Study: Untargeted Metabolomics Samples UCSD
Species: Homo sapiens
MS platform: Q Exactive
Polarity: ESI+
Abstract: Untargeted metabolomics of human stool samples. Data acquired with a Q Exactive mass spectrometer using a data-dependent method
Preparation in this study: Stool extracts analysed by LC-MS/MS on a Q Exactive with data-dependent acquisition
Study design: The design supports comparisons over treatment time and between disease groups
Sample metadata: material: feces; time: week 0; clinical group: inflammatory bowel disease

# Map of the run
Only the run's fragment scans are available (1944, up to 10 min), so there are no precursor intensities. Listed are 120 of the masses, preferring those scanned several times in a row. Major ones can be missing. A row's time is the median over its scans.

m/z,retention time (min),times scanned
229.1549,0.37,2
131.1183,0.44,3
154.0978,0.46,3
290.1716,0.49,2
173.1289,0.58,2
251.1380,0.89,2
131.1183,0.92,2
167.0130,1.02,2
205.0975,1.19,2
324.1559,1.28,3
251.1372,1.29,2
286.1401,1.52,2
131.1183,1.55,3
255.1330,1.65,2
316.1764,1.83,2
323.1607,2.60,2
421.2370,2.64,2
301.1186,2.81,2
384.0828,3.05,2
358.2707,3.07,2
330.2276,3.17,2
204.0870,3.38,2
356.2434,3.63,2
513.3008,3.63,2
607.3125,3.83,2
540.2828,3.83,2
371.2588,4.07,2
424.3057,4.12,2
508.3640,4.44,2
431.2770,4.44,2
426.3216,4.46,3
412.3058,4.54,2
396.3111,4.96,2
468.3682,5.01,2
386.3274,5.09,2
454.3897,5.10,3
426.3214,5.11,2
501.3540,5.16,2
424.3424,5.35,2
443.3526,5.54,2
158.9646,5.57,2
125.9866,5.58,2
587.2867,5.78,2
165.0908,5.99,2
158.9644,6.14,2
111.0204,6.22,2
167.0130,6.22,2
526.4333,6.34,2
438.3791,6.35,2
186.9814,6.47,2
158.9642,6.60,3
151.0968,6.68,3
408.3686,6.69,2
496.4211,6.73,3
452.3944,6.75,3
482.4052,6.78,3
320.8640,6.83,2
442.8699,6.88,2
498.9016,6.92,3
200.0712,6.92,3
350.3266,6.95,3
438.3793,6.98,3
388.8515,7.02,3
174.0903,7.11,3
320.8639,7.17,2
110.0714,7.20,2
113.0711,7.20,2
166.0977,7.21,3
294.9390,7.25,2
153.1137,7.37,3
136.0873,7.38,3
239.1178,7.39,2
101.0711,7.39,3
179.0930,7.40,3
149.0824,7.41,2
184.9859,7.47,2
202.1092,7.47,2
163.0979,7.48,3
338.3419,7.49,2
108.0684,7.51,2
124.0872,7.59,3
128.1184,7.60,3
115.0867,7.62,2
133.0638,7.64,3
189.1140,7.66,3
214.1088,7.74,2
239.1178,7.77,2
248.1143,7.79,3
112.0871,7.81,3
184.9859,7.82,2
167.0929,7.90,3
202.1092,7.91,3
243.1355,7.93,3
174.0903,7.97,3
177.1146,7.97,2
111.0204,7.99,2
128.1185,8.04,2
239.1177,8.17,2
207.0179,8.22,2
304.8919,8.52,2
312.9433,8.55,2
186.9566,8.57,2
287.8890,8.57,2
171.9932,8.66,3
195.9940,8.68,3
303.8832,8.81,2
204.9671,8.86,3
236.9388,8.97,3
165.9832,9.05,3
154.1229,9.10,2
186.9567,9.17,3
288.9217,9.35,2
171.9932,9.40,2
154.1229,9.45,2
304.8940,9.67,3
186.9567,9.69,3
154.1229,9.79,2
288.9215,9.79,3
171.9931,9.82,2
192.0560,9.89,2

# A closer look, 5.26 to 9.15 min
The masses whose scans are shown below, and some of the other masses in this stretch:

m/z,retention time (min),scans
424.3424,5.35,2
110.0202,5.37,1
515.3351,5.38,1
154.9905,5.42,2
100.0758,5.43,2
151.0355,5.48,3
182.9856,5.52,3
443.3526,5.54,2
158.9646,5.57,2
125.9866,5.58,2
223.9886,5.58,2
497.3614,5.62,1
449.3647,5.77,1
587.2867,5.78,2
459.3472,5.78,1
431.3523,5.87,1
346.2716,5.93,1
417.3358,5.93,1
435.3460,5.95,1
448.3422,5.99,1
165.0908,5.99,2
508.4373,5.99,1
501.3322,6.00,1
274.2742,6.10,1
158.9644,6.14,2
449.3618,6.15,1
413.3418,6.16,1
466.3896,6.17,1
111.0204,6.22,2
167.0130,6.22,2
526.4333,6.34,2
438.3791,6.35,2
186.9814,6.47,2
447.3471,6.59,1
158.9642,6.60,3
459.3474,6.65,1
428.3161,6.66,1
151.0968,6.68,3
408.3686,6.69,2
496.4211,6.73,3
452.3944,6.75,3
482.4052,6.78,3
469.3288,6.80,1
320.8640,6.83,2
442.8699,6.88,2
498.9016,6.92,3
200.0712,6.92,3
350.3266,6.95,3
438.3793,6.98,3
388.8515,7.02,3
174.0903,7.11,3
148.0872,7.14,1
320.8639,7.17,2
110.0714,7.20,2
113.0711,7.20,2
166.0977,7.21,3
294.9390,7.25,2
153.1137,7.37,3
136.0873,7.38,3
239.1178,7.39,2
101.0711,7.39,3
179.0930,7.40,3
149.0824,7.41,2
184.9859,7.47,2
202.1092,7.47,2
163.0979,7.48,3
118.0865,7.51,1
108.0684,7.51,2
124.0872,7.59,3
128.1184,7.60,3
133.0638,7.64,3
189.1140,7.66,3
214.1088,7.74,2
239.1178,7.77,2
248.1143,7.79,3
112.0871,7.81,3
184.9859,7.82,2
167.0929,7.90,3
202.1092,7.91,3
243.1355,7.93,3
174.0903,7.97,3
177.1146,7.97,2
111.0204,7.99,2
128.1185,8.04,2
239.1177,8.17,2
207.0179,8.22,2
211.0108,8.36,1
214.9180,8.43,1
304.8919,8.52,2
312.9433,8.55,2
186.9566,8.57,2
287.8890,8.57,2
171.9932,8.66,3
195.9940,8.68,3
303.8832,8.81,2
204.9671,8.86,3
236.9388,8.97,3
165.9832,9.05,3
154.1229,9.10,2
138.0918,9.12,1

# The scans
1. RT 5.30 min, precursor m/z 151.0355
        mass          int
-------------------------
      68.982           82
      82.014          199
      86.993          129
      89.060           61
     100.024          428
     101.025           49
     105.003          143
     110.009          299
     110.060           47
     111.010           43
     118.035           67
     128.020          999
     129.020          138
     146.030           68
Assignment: Reads as magnesium adduct ion (MgC5H7N2O2+). (p = 0.79)

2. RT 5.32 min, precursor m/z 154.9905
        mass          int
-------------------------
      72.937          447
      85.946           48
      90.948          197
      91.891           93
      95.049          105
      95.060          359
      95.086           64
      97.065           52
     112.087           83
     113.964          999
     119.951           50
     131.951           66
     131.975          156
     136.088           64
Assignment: Reads as inorganic or metal-containing ion. (p = 0.80)

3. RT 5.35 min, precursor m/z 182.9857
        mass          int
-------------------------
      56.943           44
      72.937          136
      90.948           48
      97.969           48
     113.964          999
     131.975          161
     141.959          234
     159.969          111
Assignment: Reads as inorganic or metal-containing ion. (p = 0.80)

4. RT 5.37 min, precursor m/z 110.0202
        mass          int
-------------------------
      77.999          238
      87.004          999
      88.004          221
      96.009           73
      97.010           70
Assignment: Reads as inorganic or metal-containing ion. This scan alone may not settle the call. (p = 0.89)

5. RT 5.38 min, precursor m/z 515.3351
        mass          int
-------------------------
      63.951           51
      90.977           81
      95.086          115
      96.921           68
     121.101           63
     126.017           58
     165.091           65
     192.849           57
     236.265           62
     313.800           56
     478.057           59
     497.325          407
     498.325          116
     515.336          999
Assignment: Precursor loses H2O to 497.325. Assigned ions: 497.325 C29H46NaO5+, 165.091 C10H13O2+, 95.086 C7H11+. Tentative composition C29H48NaO6+. (p = 0.74)

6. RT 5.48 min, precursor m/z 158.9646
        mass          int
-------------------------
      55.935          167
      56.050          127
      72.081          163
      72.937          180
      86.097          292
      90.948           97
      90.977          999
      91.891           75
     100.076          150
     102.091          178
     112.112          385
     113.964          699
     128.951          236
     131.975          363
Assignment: Reads as salt cluster ion. This scan alone may not settle the call. (p = 0.78)

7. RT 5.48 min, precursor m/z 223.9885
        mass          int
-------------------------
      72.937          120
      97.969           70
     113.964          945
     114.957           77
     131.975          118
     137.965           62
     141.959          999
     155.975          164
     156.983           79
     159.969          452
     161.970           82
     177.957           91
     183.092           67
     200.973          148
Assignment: Reads as inorganic or metal-containing ion. (p = 0.80)

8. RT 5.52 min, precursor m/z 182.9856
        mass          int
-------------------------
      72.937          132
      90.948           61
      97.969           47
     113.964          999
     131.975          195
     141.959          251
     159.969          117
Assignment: Reads as inorganic or metal-containing ion. (p = 0.80)

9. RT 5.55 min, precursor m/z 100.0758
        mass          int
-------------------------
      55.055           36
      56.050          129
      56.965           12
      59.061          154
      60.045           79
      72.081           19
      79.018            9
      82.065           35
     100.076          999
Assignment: Precursor loses H2O to 82.065, CO to 72.081, CH3NO to 55.055. Assigned ions: 82.065 C5H8N+, 60.045 C2H6NO+, 56.050 C3H6N+, 55.055 C4H7+. The ion is C5H10NO+. (p = 0.99)

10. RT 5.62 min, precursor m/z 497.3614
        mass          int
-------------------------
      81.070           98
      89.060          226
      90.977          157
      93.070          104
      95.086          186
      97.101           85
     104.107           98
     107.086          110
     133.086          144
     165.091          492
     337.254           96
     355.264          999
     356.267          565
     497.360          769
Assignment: Tentative composition C30H50NaO4+. Another ion of the same compound would help confirm this. (p = 0.54)

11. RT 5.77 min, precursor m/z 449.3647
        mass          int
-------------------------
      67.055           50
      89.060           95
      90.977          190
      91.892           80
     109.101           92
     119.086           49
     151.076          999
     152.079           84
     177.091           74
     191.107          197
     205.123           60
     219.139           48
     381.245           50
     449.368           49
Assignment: Assigned product ions: 205.123 C13H17O2+, 191.107 C12H15O2+, 177.091 C11H13O2+, 151.076 C9H11O2+, 109.101 C8H13+, 67.055 C5H7+. Likely formula C28H48O4 ([M+H]+, ion C28H49O4+). (p = 0.88) Class: Prenol lipids.

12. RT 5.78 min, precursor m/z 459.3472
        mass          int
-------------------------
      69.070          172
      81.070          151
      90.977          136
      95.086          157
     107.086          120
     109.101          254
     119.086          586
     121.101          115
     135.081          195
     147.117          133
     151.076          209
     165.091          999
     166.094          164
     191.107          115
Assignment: Assigned ions: 165.091 C10H13O2+, 151.076 C9H11O2+, 135.081 C9H11O+, 119.086 C9H11+, 109.101 C8H13+, 69.070 C5H9+. Likely formula C29H46O4 ([M+H]+, ion C29H47O4+). (p = 0.85). Class: Prenol lipids.
Candidates for C29H46O4 [M+H]+, with the chance of each: CC(=CCCC(C)CCCC(C)CCCC1(C)CCc2c(C)c(O)c(C)c(C)c2O1)C(=O)O (in silico), p=0.13; Cc1c(C)c2c(c(C=O)c1O)CCC(C)(C(=O)CCC(C)CCCC(C)CCCC(C)C)O2, p=0.04; other, p=0.83

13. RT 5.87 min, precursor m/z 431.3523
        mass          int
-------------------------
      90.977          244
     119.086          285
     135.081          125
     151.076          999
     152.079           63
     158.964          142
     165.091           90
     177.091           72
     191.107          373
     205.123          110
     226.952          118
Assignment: Fragments: 205.123 C13H17O2+, 191.107 C12H15O2+, 165.091 C10H13O2+, 151.076 C9H11O2+, 135.081 C9H11O+, 119.086 C9H11+. Likely formula C28H46O3 ([M+H]+, ion C28H47O3+). (p = 0.73) Class: Prenol lipids.

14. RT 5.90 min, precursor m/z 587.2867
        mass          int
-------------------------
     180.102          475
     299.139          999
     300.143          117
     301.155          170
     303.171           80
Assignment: Assigned ions: 301.155 C17H21N2O3+, 299.139 C17H19N2O3+, 180.102 C10H14NO2+. Likely formula C33H38N4O6 ([M+H]+, ion C33H39N4O6+). (p = 0.98). Class: Tetrapyrroles and derivatives.
Candidates for C33H38N4O6 [M+H]+, with the chance of each: C=CC1=C(C)C(=Cc2[nH]c(Cc3[nH]c(CC4NC(=O)C(C)=C4C=C)c(C)c3CCC(=O)O)c(CCC(=O)O)c2C)NC1=O, p=0.44; other, p=0.56

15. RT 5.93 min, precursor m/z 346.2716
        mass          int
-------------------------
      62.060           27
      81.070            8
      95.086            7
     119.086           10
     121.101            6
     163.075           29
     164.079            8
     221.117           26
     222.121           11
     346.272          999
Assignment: The ion is C20H37NNaO2+. Another ion of the same compound would help confirm this.

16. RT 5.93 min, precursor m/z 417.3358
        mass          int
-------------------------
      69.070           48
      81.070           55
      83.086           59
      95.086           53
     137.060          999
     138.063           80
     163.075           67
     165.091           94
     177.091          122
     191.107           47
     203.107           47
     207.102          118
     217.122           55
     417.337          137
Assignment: Assigned product ions: 207.102 C12H15O3+, 177.091 C11H13O2+, 165.091 C10H13O2+, 163.075 C10H11O2+, 137.060 C8H9O2+, 83.086 C6H11+. The ion is C27H45O3+. (p = 0.99)

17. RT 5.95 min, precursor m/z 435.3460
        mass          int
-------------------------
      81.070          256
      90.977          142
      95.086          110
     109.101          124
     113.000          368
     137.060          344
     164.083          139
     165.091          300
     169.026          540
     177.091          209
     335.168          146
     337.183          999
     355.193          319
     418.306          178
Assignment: Fragments with one fitting formula: 109.101 C8H13+, 95.086 C7H11+, 81.070 C6H9+. No confident formula. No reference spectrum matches.

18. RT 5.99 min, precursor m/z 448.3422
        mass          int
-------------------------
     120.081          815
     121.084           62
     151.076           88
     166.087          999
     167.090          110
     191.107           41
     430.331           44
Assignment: Fragments: 166.087 C9H12NO2+, 120.081 C8H10N+. The ion is C27H46NO4+. (p = 1.00)

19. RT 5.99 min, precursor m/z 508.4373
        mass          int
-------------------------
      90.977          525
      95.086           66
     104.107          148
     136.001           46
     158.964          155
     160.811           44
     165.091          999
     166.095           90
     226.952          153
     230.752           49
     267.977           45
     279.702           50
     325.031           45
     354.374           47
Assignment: Tentative composition C31H58NO4+. This scan alone may not settle the call. (p = 0.72)

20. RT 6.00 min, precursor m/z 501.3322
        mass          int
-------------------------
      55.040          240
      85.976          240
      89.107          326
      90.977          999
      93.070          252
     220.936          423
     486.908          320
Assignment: Fragments with one fitting formula: 93.070 C7H9+, 89.107 C4H13N2+. No confident formula. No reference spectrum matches.

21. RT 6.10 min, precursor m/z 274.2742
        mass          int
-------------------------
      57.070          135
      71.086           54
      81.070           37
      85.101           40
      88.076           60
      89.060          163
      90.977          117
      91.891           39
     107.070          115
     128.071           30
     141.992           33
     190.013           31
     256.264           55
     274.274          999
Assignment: Assigned ions: 256.264 C16H34NO+, 71.086 C5H11+, 57.070 C4H9+. The ion is C16H36NO2+. (p = 1.00)

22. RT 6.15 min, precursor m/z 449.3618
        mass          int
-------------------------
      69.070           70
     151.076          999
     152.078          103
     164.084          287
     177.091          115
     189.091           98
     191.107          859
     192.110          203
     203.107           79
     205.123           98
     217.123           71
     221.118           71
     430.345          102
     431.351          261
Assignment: Assigned ions: 431.351 C28H47O3+, 191.107 C12H15O2+, 177.091 C11H13O2+, 151.076 C9H11O2+. Tentative composition C28H49O4+. (p = 0.56)

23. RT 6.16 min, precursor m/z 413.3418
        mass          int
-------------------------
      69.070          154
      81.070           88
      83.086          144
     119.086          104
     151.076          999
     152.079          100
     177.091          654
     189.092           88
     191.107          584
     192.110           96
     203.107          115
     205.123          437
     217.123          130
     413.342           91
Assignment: Assigned product ions: 177.091 C11H13O2+, 151.076 C9H11O2+. [M+H]+ of C28H44O2; a weak lead is CC(C)=CCCC(C)CCCC(C)=CCCC1(C)CCc2cc(O)c(C)c(C)c2O1 or something close to it. (p = 0.51).
Candidates for C28H44O2 [M+H]+, with the chance of each: CC(C)=CCCC(C)CCCC(C)=CCCC1(C)CCc2cc(O)c(C)c(C)c2O1, p=0.31; CC(=CCCC1(C)CCc2c(C)c(O)cc(C)c2O1)CCC=C(C)CCCC(C)C, p=0.18; C=CC(C(C)CCC=C(C)CCCC(C)C)C1(C)CCc2c(C)c(O)cc(C)c2O1, p=0.04; other, p=0.47

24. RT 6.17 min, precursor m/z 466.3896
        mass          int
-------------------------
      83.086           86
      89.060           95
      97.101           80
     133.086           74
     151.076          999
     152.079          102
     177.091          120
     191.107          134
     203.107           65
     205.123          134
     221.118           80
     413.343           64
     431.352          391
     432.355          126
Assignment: Peaks explained: 431.352 C28H47O3+, 205.123 C13H17O2+, 191.107 C12H15O2+, 151.076 C9H11O2+. Likely formula C28H48O4 ([M+NH4]+, ion C28H52NO4+). (p = 0.98) Class: Prenol lipids.

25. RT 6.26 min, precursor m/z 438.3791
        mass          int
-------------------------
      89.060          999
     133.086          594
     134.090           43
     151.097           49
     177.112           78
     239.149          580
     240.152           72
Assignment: Assigned product ions: 239.149 C10H23O6+, 151.097 C6H15O4+. Likely formula C23H48O6 ([M+NH4]+, ion C23H52NO6+). (p = 0.90). Class: Organooxygen compounds.
Candidates for C23H48O6 [M+NH4]+, with the chance of each: 2-[2-[2-[2-(2-tridecoxyethoxy)ethoxy]ethoxy]ethoxy]ethanol, CCCCCCCCCCCCCOCCOCCOCCOCCOCCO, p=0.13; CCCCCCCCCCCC(C)OCCOCCOCCOCCOCCO (in silico), p=0.08; CCCCCCCC(CCCCC)OCCOCCOCCOCCOCCO, p=0.03; other, p=0.76

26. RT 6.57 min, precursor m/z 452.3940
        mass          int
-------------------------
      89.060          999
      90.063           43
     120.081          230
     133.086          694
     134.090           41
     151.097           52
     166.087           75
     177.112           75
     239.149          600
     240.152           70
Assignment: Peaks explained: 239.149 C10H23O6+, 151.097 C6H15O4+. The ion is C24H54NO6+. (p = 0.99)

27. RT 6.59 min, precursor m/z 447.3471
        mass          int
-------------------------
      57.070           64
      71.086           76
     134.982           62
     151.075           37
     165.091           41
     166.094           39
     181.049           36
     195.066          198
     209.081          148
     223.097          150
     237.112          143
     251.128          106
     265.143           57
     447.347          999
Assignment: Fragment formulas: 251.128 C14H19O4+, 237.112 C13H17O4+, 223.097 C12H15O4+, 209.081 C11H13O4+, 195.066 C10H11O4+, 71.086 C5H11+. The ion is C28H47O4+. (p = 0.93).
Candidates for C28H46O4 [M+H]+, with the chance of each: CCCCCCCCCCCCCCCCCC1CC(=O)c2c(O)c(C)c(O)c(C)c2O1, p=0.07; CCCCC=CCCCCCCCCCCCCCCCC1=C(O)C(=O)C(C)=C(O)C1=O, p=0.03; CCCCC=CCCCCCCCCCCCCCCCCC1=C(O)C(=O)C=C(O)C1=O (in silico), p=0.03; other, p=0.87

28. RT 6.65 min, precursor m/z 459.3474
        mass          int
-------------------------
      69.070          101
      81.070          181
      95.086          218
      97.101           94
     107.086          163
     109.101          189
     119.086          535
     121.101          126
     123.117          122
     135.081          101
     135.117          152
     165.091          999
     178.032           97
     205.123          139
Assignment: Fragments: 165.091 C10H13O2+, 119.086 C9H11+, 109.101 C8H13+, 107.086 C8H11+, 95.086 C7H11+, 81.070 C6H9+. The ion is C29H47O4+. (p = 1.00)

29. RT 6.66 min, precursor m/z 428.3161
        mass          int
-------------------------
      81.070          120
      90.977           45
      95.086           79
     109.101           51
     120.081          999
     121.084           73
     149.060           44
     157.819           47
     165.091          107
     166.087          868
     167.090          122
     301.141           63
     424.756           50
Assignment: Assigned ions: 166.087 C9H12NO2+, 120.081 C8H10N+, 81.070 C6H9+. Lipid FA 18:2 amide of phenylalanine (C27H41NO3, [M+H]+), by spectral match. The chain is known only by its carbons and double bonds.

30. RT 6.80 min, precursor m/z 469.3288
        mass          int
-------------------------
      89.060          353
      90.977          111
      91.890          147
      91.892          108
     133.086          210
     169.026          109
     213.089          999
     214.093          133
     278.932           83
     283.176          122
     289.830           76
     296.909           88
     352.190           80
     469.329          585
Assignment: Likely formula C28H46O4 ([M+Na]+, ion C28H46NaO4+). (p = 0.73) Class: Prenol lipids. Another ion of the same compound would help confirm this.

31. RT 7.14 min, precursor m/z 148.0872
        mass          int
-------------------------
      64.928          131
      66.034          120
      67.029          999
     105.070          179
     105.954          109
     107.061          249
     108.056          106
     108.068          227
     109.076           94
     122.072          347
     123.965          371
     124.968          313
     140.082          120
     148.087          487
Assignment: Assigned ions: 122.072 C6H8N3+, 107.061 C6H7N2+, 67.029 C3H3N2+, 66.034 C4H4N+. Tentative composition C8H10N3+. (p = 0.88).
Candidates for C8H9N3 [M+H]+, with the chance of each: 5,7-dimethylimidazo[1,2-a]pyrimidine, Cc1cc(C)n2ccnc2n1, p=0.11; other, p=0.89

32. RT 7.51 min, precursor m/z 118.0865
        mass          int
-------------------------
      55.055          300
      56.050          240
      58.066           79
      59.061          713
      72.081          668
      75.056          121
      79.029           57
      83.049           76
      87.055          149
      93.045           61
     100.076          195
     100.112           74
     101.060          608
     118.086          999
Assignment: Precursor loses NH3 to 101.060, H2O to 100.076, CH2O2 to 72.081, C2H4O2 to 58.066. Assigned product ions: 101.060 C5H9O2+, 72.081 C4H10N+, 55.055 C4H7+. The ion is C5H12NO2+. (p = 1.00)

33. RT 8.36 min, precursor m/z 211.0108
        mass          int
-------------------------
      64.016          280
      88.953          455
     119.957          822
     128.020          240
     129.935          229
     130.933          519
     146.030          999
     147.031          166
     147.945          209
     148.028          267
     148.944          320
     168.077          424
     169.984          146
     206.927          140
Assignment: Reads as inorganic or metal-containing ion. This scan alone may not settle the call. (p = 0.78)

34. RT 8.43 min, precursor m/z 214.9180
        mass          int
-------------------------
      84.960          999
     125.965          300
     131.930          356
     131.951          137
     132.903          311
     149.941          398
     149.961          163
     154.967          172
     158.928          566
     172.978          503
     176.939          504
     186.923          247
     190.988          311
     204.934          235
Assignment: Reads as inorganic or metal-containing ion. (p = 0.65)

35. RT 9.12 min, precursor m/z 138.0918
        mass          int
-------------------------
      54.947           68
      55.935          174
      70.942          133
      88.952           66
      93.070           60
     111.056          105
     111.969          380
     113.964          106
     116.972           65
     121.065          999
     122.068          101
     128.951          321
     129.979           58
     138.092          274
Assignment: Precursor loses NH3 to 121.065. Fragments: 121.065 C8H9O+, 93.070 C7H9+. The ion is C8H12NO+.

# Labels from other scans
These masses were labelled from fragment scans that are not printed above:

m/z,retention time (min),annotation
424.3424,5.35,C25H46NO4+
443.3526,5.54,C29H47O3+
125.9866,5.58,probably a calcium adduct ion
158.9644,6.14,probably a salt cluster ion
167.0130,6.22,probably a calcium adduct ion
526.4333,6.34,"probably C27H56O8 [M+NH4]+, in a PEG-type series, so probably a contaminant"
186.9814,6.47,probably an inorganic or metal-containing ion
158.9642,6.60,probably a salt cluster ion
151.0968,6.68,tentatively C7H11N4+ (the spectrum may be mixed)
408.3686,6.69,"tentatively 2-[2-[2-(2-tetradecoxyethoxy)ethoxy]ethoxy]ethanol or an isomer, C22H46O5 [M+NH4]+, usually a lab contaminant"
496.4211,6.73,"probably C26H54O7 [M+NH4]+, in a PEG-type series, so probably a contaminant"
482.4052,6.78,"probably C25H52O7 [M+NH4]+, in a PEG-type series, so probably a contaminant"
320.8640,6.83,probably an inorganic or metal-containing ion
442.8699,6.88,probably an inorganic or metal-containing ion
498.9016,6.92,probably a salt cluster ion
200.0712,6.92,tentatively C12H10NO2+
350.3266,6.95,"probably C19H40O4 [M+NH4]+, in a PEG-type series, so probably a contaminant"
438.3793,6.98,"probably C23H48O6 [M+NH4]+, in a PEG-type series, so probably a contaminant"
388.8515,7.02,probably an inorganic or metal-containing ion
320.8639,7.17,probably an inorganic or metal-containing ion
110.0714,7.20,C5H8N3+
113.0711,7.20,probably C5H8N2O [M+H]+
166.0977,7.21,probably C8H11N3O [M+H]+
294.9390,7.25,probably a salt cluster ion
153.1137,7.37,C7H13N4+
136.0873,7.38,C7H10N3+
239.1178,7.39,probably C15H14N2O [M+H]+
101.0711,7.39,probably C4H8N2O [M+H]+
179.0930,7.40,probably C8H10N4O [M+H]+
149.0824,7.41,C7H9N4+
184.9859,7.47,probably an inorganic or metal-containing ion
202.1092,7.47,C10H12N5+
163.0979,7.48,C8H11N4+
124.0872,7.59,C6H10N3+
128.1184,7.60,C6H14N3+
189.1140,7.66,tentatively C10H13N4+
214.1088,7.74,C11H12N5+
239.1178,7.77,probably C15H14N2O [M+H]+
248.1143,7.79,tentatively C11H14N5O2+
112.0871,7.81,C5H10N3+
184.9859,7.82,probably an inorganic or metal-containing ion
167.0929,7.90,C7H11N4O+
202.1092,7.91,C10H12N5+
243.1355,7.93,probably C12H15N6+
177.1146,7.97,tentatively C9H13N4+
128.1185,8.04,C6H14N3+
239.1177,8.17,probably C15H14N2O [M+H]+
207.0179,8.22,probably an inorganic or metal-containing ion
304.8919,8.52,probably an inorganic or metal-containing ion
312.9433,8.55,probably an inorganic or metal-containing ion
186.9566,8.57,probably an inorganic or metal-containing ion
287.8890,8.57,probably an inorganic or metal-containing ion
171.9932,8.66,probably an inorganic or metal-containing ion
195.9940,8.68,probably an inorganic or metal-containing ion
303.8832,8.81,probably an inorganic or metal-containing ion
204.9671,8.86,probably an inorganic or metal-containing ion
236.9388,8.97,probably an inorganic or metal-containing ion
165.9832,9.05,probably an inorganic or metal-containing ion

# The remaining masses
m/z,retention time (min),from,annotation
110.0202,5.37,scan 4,probably an inorganic or metal-containing ion
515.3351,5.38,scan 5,tentatively C29H48NaO6+
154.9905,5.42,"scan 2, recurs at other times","probably an inorganic or metal-containing ion (perhaps background, or a peak's tail)"
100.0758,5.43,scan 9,C5H10NO+
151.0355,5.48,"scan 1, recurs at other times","probably a magnesium adduct ion (perhaps background, or a peak's tail)"
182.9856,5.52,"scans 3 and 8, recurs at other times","probably an inorganic or metal-containing ion (perhaps background, or a peak's tail)"
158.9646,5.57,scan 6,probably a salt cluster ion
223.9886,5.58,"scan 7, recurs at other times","probably an inorganic or metal-containing ion (perhaps background, or a peak's tail)"
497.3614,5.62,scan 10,tentatively C30H50NaO4+
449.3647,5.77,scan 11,probably C28H48O4 [M+H]+
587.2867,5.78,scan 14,probably C33H38N4O6 [M+H]+
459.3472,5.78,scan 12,probably C29H46O4 [M+H]+
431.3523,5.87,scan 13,probably C28H46O3 [M+H]+
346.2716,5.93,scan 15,probably C20H37NNaO2+
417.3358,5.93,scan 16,C27H45O3+
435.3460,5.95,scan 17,unknown
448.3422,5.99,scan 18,C27H46NO4+
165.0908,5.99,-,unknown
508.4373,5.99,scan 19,tentatively C31H58NO4+
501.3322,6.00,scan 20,unknown
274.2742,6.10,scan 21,C16H36NO2+
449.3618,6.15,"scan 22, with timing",probably [M+H]+ of the molecule that gives 466.3896 (C28H48O4)
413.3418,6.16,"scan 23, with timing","tentatively CC(C)=CCCC(C)CCCC(C)=CCCC1(C)CCc2cc(O)c(C)c(C)c2O1 or an isomer, C28H44O2 [M+H]+, though it may just be [M+H-2H2O]+ of the molecule that gives 466.3896 (C28H48O4)"
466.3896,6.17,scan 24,probably C28H48O4 [M+NH4]+
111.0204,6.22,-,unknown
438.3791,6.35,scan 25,"probably C23H48O6 [M+NH4]+, in a PEG-type series, so probably a contaminant"
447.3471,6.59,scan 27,C28H47O4+
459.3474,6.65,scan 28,C29H47O4+
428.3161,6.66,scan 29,"putatively FA 18:2 amide of phenylalanine, C27H41NO3 [M+H]+"
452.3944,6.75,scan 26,"C24H54NO6+, in a PEG-type series, so probably a contaminant"
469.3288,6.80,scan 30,probably C28H46O4 [M+Na]+
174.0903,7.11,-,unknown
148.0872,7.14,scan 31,tentatively C8H10N3+
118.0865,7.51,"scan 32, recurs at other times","C5H12NO2+ (perhaps background, or a peak's tail)"
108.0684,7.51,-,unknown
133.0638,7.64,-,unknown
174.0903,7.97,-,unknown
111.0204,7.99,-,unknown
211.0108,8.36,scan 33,probably an inorganic or metal-containing ion
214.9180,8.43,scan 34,probably an inorganic or metal-containing ion
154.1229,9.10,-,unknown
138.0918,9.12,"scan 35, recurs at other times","probably C8H12NO+ (perhaps background, or a peak's tail)"

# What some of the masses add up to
- At 6.17 min, 2 masses probably come from one molecule, C28H48O4: 466.3896 [M+NH4]+ and 449.3618 [M+H]+.